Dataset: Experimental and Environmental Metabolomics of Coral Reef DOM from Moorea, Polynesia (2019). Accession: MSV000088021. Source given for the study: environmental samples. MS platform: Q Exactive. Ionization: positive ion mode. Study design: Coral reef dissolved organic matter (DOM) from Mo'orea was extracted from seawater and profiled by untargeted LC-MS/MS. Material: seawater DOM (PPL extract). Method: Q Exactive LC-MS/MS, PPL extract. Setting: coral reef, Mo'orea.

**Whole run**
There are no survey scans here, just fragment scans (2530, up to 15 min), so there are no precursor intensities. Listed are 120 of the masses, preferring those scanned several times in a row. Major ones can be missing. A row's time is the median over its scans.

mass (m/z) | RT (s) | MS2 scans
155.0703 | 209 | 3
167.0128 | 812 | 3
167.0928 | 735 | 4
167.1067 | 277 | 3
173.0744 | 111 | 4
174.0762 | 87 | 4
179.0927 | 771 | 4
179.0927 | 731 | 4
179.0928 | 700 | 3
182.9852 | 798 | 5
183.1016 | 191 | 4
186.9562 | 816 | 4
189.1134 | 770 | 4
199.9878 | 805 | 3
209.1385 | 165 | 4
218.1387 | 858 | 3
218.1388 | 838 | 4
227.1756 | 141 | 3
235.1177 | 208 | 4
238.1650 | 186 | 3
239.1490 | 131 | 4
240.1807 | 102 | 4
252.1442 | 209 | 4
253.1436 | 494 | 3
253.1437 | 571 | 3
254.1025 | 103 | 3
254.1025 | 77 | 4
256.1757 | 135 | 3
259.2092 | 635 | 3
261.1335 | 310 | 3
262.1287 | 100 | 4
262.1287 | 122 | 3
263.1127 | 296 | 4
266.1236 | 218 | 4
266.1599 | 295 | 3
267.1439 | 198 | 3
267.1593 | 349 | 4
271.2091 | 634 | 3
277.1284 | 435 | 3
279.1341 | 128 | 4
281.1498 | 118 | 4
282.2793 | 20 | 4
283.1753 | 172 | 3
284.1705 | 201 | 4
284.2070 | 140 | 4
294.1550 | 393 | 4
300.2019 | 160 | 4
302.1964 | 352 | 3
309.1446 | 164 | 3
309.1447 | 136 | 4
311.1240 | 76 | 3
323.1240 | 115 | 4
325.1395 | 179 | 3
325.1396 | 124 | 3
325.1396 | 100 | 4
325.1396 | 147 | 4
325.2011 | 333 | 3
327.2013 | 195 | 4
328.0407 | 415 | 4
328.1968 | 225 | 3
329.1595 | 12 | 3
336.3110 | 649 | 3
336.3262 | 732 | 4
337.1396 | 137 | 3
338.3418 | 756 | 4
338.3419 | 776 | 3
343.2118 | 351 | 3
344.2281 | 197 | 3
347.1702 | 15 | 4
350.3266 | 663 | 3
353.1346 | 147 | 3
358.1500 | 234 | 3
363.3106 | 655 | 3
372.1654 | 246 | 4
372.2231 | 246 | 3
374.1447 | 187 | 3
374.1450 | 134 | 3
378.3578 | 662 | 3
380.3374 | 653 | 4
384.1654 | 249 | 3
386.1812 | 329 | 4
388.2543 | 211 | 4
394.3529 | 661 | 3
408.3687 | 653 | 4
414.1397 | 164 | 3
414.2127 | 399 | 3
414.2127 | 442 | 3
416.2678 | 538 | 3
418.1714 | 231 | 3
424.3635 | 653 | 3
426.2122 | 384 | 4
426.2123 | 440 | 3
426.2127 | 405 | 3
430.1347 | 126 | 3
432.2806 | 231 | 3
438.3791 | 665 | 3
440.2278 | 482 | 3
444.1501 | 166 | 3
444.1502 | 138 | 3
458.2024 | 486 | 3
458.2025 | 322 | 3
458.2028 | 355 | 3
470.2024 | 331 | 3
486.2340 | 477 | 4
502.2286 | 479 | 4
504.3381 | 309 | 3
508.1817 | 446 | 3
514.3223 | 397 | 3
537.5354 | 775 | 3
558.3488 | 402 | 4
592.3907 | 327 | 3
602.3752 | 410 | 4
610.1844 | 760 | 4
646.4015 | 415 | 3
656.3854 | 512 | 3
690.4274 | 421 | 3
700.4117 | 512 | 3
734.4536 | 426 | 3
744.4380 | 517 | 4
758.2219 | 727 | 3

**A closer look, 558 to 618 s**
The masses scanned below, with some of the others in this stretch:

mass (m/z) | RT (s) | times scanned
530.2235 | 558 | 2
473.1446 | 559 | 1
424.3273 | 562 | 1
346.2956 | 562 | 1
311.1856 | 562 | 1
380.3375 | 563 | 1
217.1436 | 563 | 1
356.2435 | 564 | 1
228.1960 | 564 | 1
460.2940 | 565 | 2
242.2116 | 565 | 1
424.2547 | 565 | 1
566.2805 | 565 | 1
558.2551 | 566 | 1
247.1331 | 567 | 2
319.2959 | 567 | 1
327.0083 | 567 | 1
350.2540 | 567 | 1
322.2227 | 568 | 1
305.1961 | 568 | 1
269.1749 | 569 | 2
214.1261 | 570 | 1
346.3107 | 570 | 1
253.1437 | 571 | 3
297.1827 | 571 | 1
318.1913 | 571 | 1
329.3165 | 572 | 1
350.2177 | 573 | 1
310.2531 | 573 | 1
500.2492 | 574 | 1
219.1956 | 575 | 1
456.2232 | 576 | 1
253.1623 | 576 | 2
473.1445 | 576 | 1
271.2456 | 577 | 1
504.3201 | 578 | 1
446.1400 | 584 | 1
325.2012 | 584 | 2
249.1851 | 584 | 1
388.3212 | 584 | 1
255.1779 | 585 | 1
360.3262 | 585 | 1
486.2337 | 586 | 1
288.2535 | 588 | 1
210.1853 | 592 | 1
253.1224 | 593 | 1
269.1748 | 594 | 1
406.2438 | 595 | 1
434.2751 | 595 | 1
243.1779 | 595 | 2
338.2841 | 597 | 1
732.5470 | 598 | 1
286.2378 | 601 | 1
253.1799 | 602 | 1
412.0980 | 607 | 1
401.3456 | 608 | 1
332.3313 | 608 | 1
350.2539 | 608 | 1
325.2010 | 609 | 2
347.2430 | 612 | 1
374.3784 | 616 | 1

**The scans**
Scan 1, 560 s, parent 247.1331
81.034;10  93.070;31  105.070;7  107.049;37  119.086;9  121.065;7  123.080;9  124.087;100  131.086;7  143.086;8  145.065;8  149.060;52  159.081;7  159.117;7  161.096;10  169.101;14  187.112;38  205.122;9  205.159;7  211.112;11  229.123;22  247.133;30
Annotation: Ion formula C15H19O3+; adduct and structure open.
Peak formulas, by exact mass: 247.133 = C15H19O3+ precursor; 229.123 = C15H17O2+; 211.112 = C15H15O+; 205.122 = C13H17O2+; 187.112 = C13H15O+; 169.101 = C13H13+; 161.096 = C11H13O+; 159.117 = C12H15+; 159.081 = C11H11O+; 149.060 = C9H9O2+; 145.065 = C10H9O+; 143.086 = C11H11+; 131.086 = C10H11+; 123.080 = C8H11O+; 121.065 = C8H9O+; 119.086 = C9H11+; 107.049 = C7H7O+; 105.070 = C8H9+; 93.070 = C7H9+; 81.034 = C5H5O+

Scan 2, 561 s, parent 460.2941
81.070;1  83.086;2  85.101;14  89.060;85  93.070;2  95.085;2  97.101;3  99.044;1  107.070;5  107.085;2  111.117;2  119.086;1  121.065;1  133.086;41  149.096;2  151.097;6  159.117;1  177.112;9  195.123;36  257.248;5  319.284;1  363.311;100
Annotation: Likely CCCCCCCCCCCCOCCOCCOCCOCCOS(=O)(=O)O or a close isomer (C20H42O8S, [M+NH4]+).
Peak formulas, by exact mass: 363.311 = C20H43O5+; 257.248 = C16H33O2+; 195.123 = C8H19O5+; 177.112 = C8H17O4+; 151.097 = C6H15O4+; 133.086 = C6H13O3+; 107.070 = C4H11O3+; 89.060 = C4H9O2+; 85.101 = C6H13+

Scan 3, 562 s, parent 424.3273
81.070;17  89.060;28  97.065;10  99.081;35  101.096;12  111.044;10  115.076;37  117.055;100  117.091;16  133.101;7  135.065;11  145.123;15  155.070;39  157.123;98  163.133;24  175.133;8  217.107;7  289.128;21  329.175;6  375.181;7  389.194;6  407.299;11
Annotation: Tentative composition C21H46NO7+.
Peak formulas, by exact mass: 407.299 = C21H43O7+; 217.107 = C10H17O5+; 175.133 = C9H19O3+; 163.133 = C8H19O3+; 157.123 = C9H17O2+; 155.070 = C8H11O3+; 145.123 = C8H17O2+; 135.065 = C5H11O4+; 133.101 = C10H13+; 117.091 = C6H13O2+; 117.055 = C5H9O3+; 115.076 = C6H11O2+; 111.044 = C6H7O2+; 101.096 = C6H13O+; 99.081 = C6H11O+; 97.065 = C6H9O+; 89.060 = C4H9O2+; 81.070 = C6H9+

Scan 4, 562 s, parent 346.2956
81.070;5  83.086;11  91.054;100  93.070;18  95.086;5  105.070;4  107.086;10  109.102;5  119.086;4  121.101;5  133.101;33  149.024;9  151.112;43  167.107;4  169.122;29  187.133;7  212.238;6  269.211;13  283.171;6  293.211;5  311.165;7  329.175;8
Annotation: Tentative composition C19H40NO4+.
Peak formulas, by exact mass: 269.211 = C16H29O3+; 212.238 = C14H30N+; 187.133 = C10H19O3+; 169.122 = C10H17O2+; 167.107 = C10H15O2+; 151.112 = C10H15O+; 133.101 = C10H13+; 121.101 = C9H13+; 119.086 = C9H11+; 109.102 = C8H13+; 107.086 = C8H11+; 105.070 = C8H9+; 95.086 = C7H11+; 93.070 = C7H9+; 91.054 = C7H7+; 83.086 = C6H11+; 81.070 = C6H9+

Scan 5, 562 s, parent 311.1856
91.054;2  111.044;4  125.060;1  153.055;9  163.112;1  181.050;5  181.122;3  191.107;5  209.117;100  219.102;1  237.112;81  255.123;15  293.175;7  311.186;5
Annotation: Tentative composition C17H27O5+.
Peak formulas, by exact mass: 311.186 = C17H27O5+ precursor; 293.175 = C17H25O4+; 255.123 = C13H19O5+; 237.112 = C13H17O4+; 209.117 = C12H17O3+; 191.107 = C12H15O2+; 181.050 = C9H9O4+; 153.055 = C8H9O3+; 111.044 = C6H7O2+

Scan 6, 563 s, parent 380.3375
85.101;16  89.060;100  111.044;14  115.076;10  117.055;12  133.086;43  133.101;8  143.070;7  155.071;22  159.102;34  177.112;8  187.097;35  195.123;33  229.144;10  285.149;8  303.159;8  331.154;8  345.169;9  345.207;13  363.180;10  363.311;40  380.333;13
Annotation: Likely 3,6,9,12-Tetraoxatetracosan-1-ol, CCCCCCCCCCCCOCCOCCOCCOCCO or a close isomer (C20H42O5, [M+NH4]+). Class: Organooxygen compounds.
Peak formulas, by exact mass: 363.311 = C20H43O5+; 195.123 = C8H19O5+; 159.102 = C8H15O3+; 143.070 = C7H11O3+; 133.101 = C10H13+; 117.055 = C5H9O3+; 115.076 = C6H11O2+; 111.044 = C6H7O2+; 85.101 = C6H13+
Ranked candidates for C20H42O5 [M+NH4]+: 0.34 3,6,9,12-Tetraoxatetracosan-1-ol, CCCCCCCCCCCCOCCOCCOCCOCCO; 0.66 something else

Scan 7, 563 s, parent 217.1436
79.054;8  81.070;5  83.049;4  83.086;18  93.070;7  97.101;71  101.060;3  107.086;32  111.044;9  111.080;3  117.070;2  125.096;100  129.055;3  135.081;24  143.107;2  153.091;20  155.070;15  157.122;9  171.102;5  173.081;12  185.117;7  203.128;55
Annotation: [M+H]+ of C11H20O4, probably Dimethyl azelate, COC(=O)CCCCCCCC(=O)OC.
Peak formulas, by exact mass: 203.128 = C10H19O4+; 185.117 = C10H17O3+; 173.081 = C8H13O4+; 171.102 = C9H15O3+; 157.122 = C9H17O2+ from *CCCCCCCC(=O)OC; 155.070 = C8H11O3+; 153.091 = C9H13O2+; 135.081 = C9H11O+; 125.096 = C8H13O+; 111.044 = C6H7O2+; 107.086 = C8H11+; 97.101 = C7H13+; 93.070 = C7H9+; 83.086 = C6H11+; 81.070 = C6H9+; 79.054 = C6H7+
Ranked candidates for C11H20O4 [M+H]+: 0.71 Dimethyl azelate, COC(=O)CCCCCCCC(=O)OC; 0.04 10-Methoxy-10-oxodecanoic acid, COC(=O)CCCCCCCCC(=O)O; 0.25 something else

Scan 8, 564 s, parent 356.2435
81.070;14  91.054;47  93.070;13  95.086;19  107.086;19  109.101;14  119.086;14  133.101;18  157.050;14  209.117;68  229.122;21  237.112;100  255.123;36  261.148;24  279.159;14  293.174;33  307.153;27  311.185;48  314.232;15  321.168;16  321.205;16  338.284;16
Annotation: Tentative composition C19H34NO5+.
Peak formulas, by exact mass: 321.205 = C19H29O4+; 314.232 = C17H32NO4+; 311.185 = C17H27O5+; 293.174 = C17H25O4+; 279.159 = C16H23O4+; 261.148 = C16H21O3+; 255.123 = C13H19O5+; 209.117 = C12H17O3+; 157.050 = C7H9O4+; 133.101 = C10H13+; 119.086 = C9H11+; 109.101 = C8H13+; 107.086 = C8H11+; 95.086 = C7H11+; 93.070 = C7H9+; 91.054 = C7H7+; 81.070 = C6H9+

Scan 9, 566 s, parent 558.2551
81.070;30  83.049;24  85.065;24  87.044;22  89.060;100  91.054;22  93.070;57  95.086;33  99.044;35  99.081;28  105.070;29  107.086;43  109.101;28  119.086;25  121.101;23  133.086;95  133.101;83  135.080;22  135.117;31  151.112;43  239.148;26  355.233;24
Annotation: Tentative composition C26H40NO12+.
Peak formulas, by exact mass: 355.233 = C16H35O8+; 239.148 = C10H23O6+; 151.112 = C10H15O+; 135.117 = C10H15+; 135.080 = C9H11O+; 133.101 = C10H13+; 133.086 = C6H13O3+; 121.101 = C9H13+; 119.086 = C9H11+; 109.101 = C8H13+; 107.086 = C8H11+; 105.070 = C8H9+; 99.081 = C6H11O+; 99.044 = C5H7O2+; 95.086 = C7H11+; 93.070 = C7H9+; 91.054 = C7H7+; 89.060 = C4H9O2+; 87.044 = C4H7O2+; 85.065 = C5H9O+; 83.049 = C5H7O+; 81.070 = C6H9+

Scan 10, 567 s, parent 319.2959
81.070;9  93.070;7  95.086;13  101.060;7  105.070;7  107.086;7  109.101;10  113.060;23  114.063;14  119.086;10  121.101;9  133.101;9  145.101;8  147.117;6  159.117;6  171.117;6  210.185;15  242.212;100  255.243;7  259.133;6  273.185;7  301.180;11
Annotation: Tentative composition C17H39N2O3+. This ion alone may not settle the call.
Peak formulas, by exact mass: 255.243 = C15H31N2O+; 242.212 = C14H28NO2+; 159.117 = C12H15+; 147.117 = C11H15+; 145.101 = C11H13+; 133.101 = C10H13+; 121.101 = C9H13+; 119.086 = C9H11+; 113.060 = C6H9O2+; 109.101 = C8H13+; 107.086 = C8H11+; 105.070 = C8H9+; 101.060 = C5H9O2+; 95.086 = C7H11+; 93.070 = C7H9+; 81.070 = C6H9+

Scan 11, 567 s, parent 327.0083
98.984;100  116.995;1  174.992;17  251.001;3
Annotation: Tentative composition C9H19Cl3O4P+.
Ranked candidates for C9H18Cl3O4P [M+H]+: 0.39 Tris(2-chloropropyl) phosphate, CC(Cl)COP(=O)(OCC(C)Cl)OCC(C)Cl; 0.17 Tris(1-chloro-2-propyl)phosphate, CC(CCl)OP(=O)(OC(C)CCl)OC(C)CCl; 0.06 bis(1-chloropropan-2-yl) 2-chloropropyl phosphate, CC(Cl)COP(=O)(OC(C)CCl)OC(C)CCl; 0.04 1-chloropropan-2-yl bis(2-chloropropyl) phosphate, CC(Cl)COP(=O)(OCC(C)Cl)OC(C)CCl; 0.04 Tris(3-chloropropyl) phosphate, O=P(OCCCCl)(OCCCCl)OCCCCl; 0.30 something else

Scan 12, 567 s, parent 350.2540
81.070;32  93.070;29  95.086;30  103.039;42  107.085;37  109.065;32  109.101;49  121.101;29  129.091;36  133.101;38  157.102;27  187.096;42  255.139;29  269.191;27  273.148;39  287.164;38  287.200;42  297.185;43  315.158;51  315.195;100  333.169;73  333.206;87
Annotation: Tentative composition C17H36NO6+. This ion alone may not settle the call.

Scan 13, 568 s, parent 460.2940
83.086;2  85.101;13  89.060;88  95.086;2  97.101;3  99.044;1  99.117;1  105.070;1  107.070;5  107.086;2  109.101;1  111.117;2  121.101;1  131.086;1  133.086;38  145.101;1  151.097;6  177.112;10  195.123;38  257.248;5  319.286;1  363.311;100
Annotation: Likely CCCCCCCCCCCCOCCOCCOCCOCCOS(=O)(=O)O or a close isomer (C20H42O8S, [M+NH4]+).
Peak formulas, by exact mass: 363.311 = C20H43O5+; 257.248 = C16H33O2+; 195.123 = C8H19O5+; 177.112 = C8H17O4+; 151.097 = C6H15O4+; 133.086 = C6H13O3+; 107.070 = C4H11O3+; 89.060 = C4H9O2+; 85.101 = C6H13+

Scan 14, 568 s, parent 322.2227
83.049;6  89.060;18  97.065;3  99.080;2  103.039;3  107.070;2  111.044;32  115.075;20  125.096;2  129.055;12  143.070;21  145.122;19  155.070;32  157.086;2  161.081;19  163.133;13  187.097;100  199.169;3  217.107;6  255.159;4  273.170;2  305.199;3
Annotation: Ion formula C15H32NO6+; adduct and structure open.
Peak formulas, by exact mass: 163.133 = C8H19O3+; 161.081 = C7H13O4+; 155.070 = C8H11O3+; 145.122 = C8H17O2+; 143.070 = C7H11O3+; 129.055 = C6H9O3+; 115.075 = C6H11O2+; 111.044 = C6H7O2+; 89.060 = C4H9O2+; 83.049 = C5H7O+

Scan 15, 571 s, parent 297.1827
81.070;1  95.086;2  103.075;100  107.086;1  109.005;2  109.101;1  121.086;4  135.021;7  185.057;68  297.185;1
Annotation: Fragments with one fitting formula: 103.075 C5H11O2+. Formula candidates: C13H30O5P+ 0.35. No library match.

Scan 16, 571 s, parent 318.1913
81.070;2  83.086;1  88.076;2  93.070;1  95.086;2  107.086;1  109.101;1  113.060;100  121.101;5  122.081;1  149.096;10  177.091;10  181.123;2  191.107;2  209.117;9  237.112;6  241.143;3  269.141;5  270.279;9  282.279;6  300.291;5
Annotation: Tentative composition C15H28NO6+. A better scan would help confirm this.
Peak formulas, by exact mass: 237.112 = C13H17O4+; 209.117 = C12H17O3+; 149.096 = C10H13O+; 121.101 = C9H13+; 113.060 = C6H9O2+

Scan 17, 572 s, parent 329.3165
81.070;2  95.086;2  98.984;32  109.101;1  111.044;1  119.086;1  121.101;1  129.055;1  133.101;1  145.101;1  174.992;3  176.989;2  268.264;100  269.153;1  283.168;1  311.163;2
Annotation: Tentatively N,N-dimethyl-3-(tetradecanoylamino)propan-1-amine oxide, CCCCCCCCCCCCCC(=O)NCCC[N+](C)(C)[O-] or a related isomer (C19H40N2O2, [M+H]+). Class: Fatty Acyls.
Peak formulas, by exact mass: 268.264 = C17H34NO+

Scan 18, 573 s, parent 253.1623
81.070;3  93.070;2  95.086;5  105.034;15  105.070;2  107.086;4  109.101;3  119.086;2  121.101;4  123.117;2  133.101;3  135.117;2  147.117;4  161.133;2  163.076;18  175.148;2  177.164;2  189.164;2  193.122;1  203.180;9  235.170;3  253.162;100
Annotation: Fragments with one fitting formula: 161.133 C12H17+, 147.117 C11H15+, 135.117 C10H15+, 133.101 C10H13+, 123.117 C9H15+, 121.101 C9H13+, 119.086 C9H11+, 109.101 C8H13+, 107.086 C8H11+, 105.070 C8H9+, 95.086 C7H11+, 93.070 C7H9+, 81.070 C6H9+. Formula: undetermined. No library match.

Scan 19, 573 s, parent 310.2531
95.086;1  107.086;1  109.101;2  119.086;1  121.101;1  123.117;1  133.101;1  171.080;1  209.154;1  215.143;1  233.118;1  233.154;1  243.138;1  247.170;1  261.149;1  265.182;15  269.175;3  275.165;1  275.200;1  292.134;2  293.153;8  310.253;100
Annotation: Tentative composition C22H32N+.

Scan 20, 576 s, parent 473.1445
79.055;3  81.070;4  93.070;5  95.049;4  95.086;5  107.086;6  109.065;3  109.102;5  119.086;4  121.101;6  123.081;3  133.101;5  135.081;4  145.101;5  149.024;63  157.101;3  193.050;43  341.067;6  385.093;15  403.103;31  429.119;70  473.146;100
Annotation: Likely formula C24H24O10 ([M+H]+, ion C24H25O10+).
Peak formulas, by exact mass: 473.146 = C24H25O10+ precursor; 429.119 = C22H21O9+; 403.103 = C20H19O9+; 385.093 = C20H17O8+; 341.067 = C18H13O7+; 193.050 = C10H9O4+; 157.101 = C12H13+; 149.024 = C8H5O3+; 145.101 = C11H13+; 135.081 = C9H11O+; 133.101 = C10H13+; 123.081 = C8H11O+; 121.101 = C9H13+; 119.086 = C9H11+; 109.102 = C8H13+; 109.065 = C7H9O+; 107.086 = C8H11+; 95.086 = C7H11+; 95.049 = C6H7O+; 93.070 = C7H9+; 81.070 = C6H9+; 79.055 = C6H7+
Ranked candidates for C24H24O10 [M+H]+: 0.44 O=C1OCCOCCOC(=O)c2ccc(cc2)C(=O)OCCOCCOC(=O)c2ccc1cc2; 0.10 O=C1OCCOCCOC(=O)c2cccc(c2)C(=O)OCCOCCOC(=O)c2cccc1c2; 0.05 O=C1OCCOCCOC(=O)c2ccccc2C(=O)OCCOCCOC(=O)c2ccccc21; 0.41 something else

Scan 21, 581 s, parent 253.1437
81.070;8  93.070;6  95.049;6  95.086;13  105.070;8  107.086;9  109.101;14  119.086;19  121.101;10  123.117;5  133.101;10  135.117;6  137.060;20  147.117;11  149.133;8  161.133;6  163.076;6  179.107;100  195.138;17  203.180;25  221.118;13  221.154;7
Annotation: Likely formula C14H20O4 ([M+H]+, ion C14H21O4+).
Peak formulas, by exact mass: 221.118 = C13H17O3+; 195.138 = C12H19O2+; 179.107 = C11H15O2+; 163.076 = C10H11O2+; 161.133 = C12H17+; 149.133 = C11H17+; 147.117 = C11H15+; 137.060 = C8H9O2+; 135.117 = C10H15+; 133.101 = C10H13+; 123.117 = C9H15+; 121.101 = C9H13+; 119.086 = C9H11+; 109.101 = C8H13+; 107.086 = C8H11+; 105.070 = C8H9+; 95.086 = C7H11+; 95.049 = C6H7O+; 93.070 = C7H9+; 81.070 = C6H9+

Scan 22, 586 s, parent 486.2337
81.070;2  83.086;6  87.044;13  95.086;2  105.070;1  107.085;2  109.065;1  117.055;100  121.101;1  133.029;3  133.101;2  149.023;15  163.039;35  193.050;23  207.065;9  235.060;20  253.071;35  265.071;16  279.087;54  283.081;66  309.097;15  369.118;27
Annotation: Tentative composition C23H36NO10+.
Peak formulas, by exact mass: 369.118 = C17H21O9+; 309.097 = C15H17O7+; 283.081 = C13H15O7+; 279.087 = C14H15O6+; 265.071 = C13H13O6+; 253.071 = C12H13O6+; 235.060 = C12H11O5+; 207.065 = C11H11O4+; 193.050 = C10H9O4+; 163.039 = C9H7O3+; 149.023 = C8H5O3+; 117.055 = C5H9O3+; 87.044 = C4H7O2+; 83.086 = C6H11+

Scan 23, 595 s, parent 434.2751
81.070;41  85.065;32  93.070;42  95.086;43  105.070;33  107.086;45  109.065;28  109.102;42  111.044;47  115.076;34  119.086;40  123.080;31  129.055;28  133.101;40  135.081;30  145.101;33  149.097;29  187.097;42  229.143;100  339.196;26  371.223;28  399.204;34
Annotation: Tentative composition C21H40NO8+.
Peak formulas, by exact mass: 229.143 = C12H21O4+; 187.097 = C9H15O4+; 149.097 = C10H13O+; 145.101 = C11H13+; 135.081 = C9H11O+; 133.101 = C10H13+; 129.055 = C6H9O3+; 123.080 = C8H11O+; 119.086 = C9H11+; 115.076 = C6H11O2+; 111.044 = C6H7O2+; 109.102 = C8H13+; 109.065 = C7H9O+; 107.086 = C8H11+; 105.070 = C8H9+; 95.086 = C7H11+; 93.070 = C7H9+; 85.065 = C5H9O+; 81.070 = C6H9+

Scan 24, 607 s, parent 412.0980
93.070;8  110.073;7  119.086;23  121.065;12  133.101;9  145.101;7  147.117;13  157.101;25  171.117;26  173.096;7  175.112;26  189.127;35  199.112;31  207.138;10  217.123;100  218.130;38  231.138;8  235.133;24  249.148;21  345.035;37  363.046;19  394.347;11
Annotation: Fragments with one fitting formula: 171.117 C13H15+, 157.101 C12H13+, 147.117 C11H15+, 145.101 C11H13+, 133.101 C10H13+, 121.065 C8H9O+, 119.086 C9H11+, 93.070 C7H9+. Formula: undetermined. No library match.

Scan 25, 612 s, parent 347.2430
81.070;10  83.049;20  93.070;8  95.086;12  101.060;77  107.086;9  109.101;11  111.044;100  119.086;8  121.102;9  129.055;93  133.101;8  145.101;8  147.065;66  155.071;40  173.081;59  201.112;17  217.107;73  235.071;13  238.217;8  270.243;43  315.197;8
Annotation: Tentatively 6-O-[2-(2-hydroxyethoxy)ethyl] 1-O-octyl hexanedioate, CCCCCCCCOC(=O)CCCCC(=O)OCCOCCO or a related isomer (C18H34O6, [M+H]+).
Peak formulas, by exact mass: 217.107 = C10H17O5+; 201.112 = C10H17O4+; 173.081 = C8H13O4+; 155.071 = C8H11O3+; 147.065 = C6H11O4+; 145.101 = C11H13+; 133.101 = C10H13+; 129.055 = C6H9O3+; 121.102 = C9H13+; 119.086 = C9H11+; 111.044 = C6H7O2+; 109.101 = C8H13+; 107.086 = C8H11+; 101.060 = C5H9O2+; 95.086 = C7H11+; 93.070 = C7H9+; 83.049 = C5H7O+; 81.070 = C6H9+
Ranked candidates for C18H34O6 [M+H]+: 0.27 6-O-[2-(2-hydroxyethoxy)ethyl] 1-O-octyl hexanedioate, CCCCCCCCOC(=O)CCCCC(=O)OCCOCCO; 0.73 something else

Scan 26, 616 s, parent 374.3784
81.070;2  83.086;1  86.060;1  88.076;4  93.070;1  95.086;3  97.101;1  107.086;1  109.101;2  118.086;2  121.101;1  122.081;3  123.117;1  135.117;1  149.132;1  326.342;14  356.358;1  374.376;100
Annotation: Fragments with one fitting formula: 135.117 C10H15+, 123.117 C9H15+, 122.081 C4H12NO3+, 121.101 C9H13+, 118.086 C5H12NO2+, 109.101 C8H13+, 107.086 C8H11+, 95.086 C7H11+, 88.076 C4H10NO+, 83.086 C6H11+, 81.070 C6H9+. Formula: undetermined. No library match.

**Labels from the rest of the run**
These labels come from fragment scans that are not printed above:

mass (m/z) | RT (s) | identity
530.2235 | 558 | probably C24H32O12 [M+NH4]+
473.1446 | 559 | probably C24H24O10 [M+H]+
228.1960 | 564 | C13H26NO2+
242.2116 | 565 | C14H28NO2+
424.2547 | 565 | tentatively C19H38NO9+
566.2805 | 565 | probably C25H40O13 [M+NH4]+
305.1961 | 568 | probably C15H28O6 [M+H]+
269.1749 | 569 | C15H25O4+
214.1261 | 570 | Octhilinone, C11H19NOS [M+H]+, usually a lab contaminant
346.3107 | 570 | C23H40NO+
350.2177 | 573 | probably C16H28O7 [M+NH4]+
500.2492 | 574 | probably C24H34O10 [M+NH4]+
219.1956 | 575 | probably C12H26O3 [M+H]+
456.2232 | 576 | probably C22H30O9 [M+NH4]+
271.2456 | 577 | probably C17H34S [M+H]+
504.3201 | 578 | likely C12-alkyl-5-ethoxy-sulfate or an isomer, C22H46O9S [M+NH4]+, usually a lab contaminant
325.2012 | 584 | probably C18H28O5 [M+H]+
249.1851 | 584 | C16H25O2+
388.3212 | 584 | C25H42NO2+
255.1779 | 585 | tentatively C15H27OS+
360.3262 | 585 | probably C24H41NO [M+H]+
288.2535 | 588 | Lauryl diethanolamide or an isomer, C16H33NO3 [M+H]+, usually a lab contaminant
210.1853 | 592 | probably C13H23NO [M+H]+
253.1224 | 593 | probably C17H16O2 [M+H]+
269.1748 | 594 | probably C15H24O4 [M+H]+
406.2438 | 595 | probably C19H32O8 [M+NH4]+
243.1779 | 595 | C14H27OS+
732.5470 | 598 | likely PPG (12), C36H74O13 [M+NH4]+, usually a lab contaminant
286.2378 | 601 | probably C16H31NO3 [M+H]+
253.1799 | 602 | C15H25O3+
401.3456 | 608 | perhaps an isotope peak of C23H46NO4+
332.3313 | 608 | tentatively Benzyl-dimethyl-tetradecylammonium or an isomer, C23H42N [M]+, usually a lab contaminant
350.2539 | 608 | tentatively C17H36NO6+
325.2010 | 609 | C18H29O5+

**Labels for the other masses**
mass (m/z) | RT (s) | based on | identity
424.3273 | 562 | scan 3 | tentatively C21H46NO7+
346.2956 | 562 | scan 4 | tentatively C19H40NO4+
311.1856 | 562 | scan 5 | tentatively C17H27O5+
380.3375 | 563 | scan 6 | likely 3,6,9,12-Tetraoxatetracosan-1-ol or an isomer, C20H42O5 [M+NH4]+, usually a lab contaminant
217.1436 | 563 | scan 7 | likely Dimethyl azelate, C11H20O4 [M+H]+
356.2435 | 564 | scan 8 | tentatively C19H34NO5+
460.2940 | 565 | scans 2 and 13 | likely CCCCCCCCCCCCOCCOCCOCCOCCOS(=O)(=O)O or an isomer, C20H42O8S [M+NH4]+, usually a lab contaminant
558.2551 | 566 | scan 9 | tentatively C26H40NO12+
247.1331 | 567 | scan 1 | C15H19O3+
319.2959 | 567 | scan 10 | tentatively C17H39N2O3+
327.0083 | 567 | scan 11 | tentatively C9H19Cl3O4P+
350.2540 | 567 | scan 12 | tentatively C17H36NO6+
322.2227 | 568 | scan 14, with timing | probably [M+NH4]+ of the molecule that gives 305.1961 (C15H28O6)
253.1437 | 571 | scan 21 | probably C14H20O4 [M+H]+
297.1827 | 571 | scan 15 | unassigned
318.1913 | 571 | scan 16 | tentatively C15H28NO6+
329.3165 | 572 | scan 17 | tentatively N,N-dimethyl-3-(tetradecanoylamino)propan-1-amine oxide or an isomer, C19H40N2O2 [M+H]+, usually a lab contaminant
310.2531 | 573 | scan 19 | tentatively C22H32N+
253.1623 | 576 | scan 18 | unassigned
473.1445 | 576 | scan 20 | probably C24H24O10 [M+H]+
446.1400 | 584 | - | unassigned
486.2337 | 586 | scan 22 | tentatively C23H36NO10+
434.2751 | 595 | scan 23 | tentatively C21H40NO8+
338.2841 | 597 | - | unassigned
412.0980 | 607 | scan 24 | unassigned
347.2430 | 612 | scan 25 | tentatively 6-O-[2-(2-hydroxyethoxy)ethyl] 1-O-octyl hexanedioate or an isomer, C18H34O6 [M+H]+
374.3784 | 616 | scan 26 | unassigned

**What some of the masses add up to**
- At 568 s, 2 masses probably come from one molecule, C15H28O6: 305.1961 [M+H]+ and 322.2227 [M+NH4]+.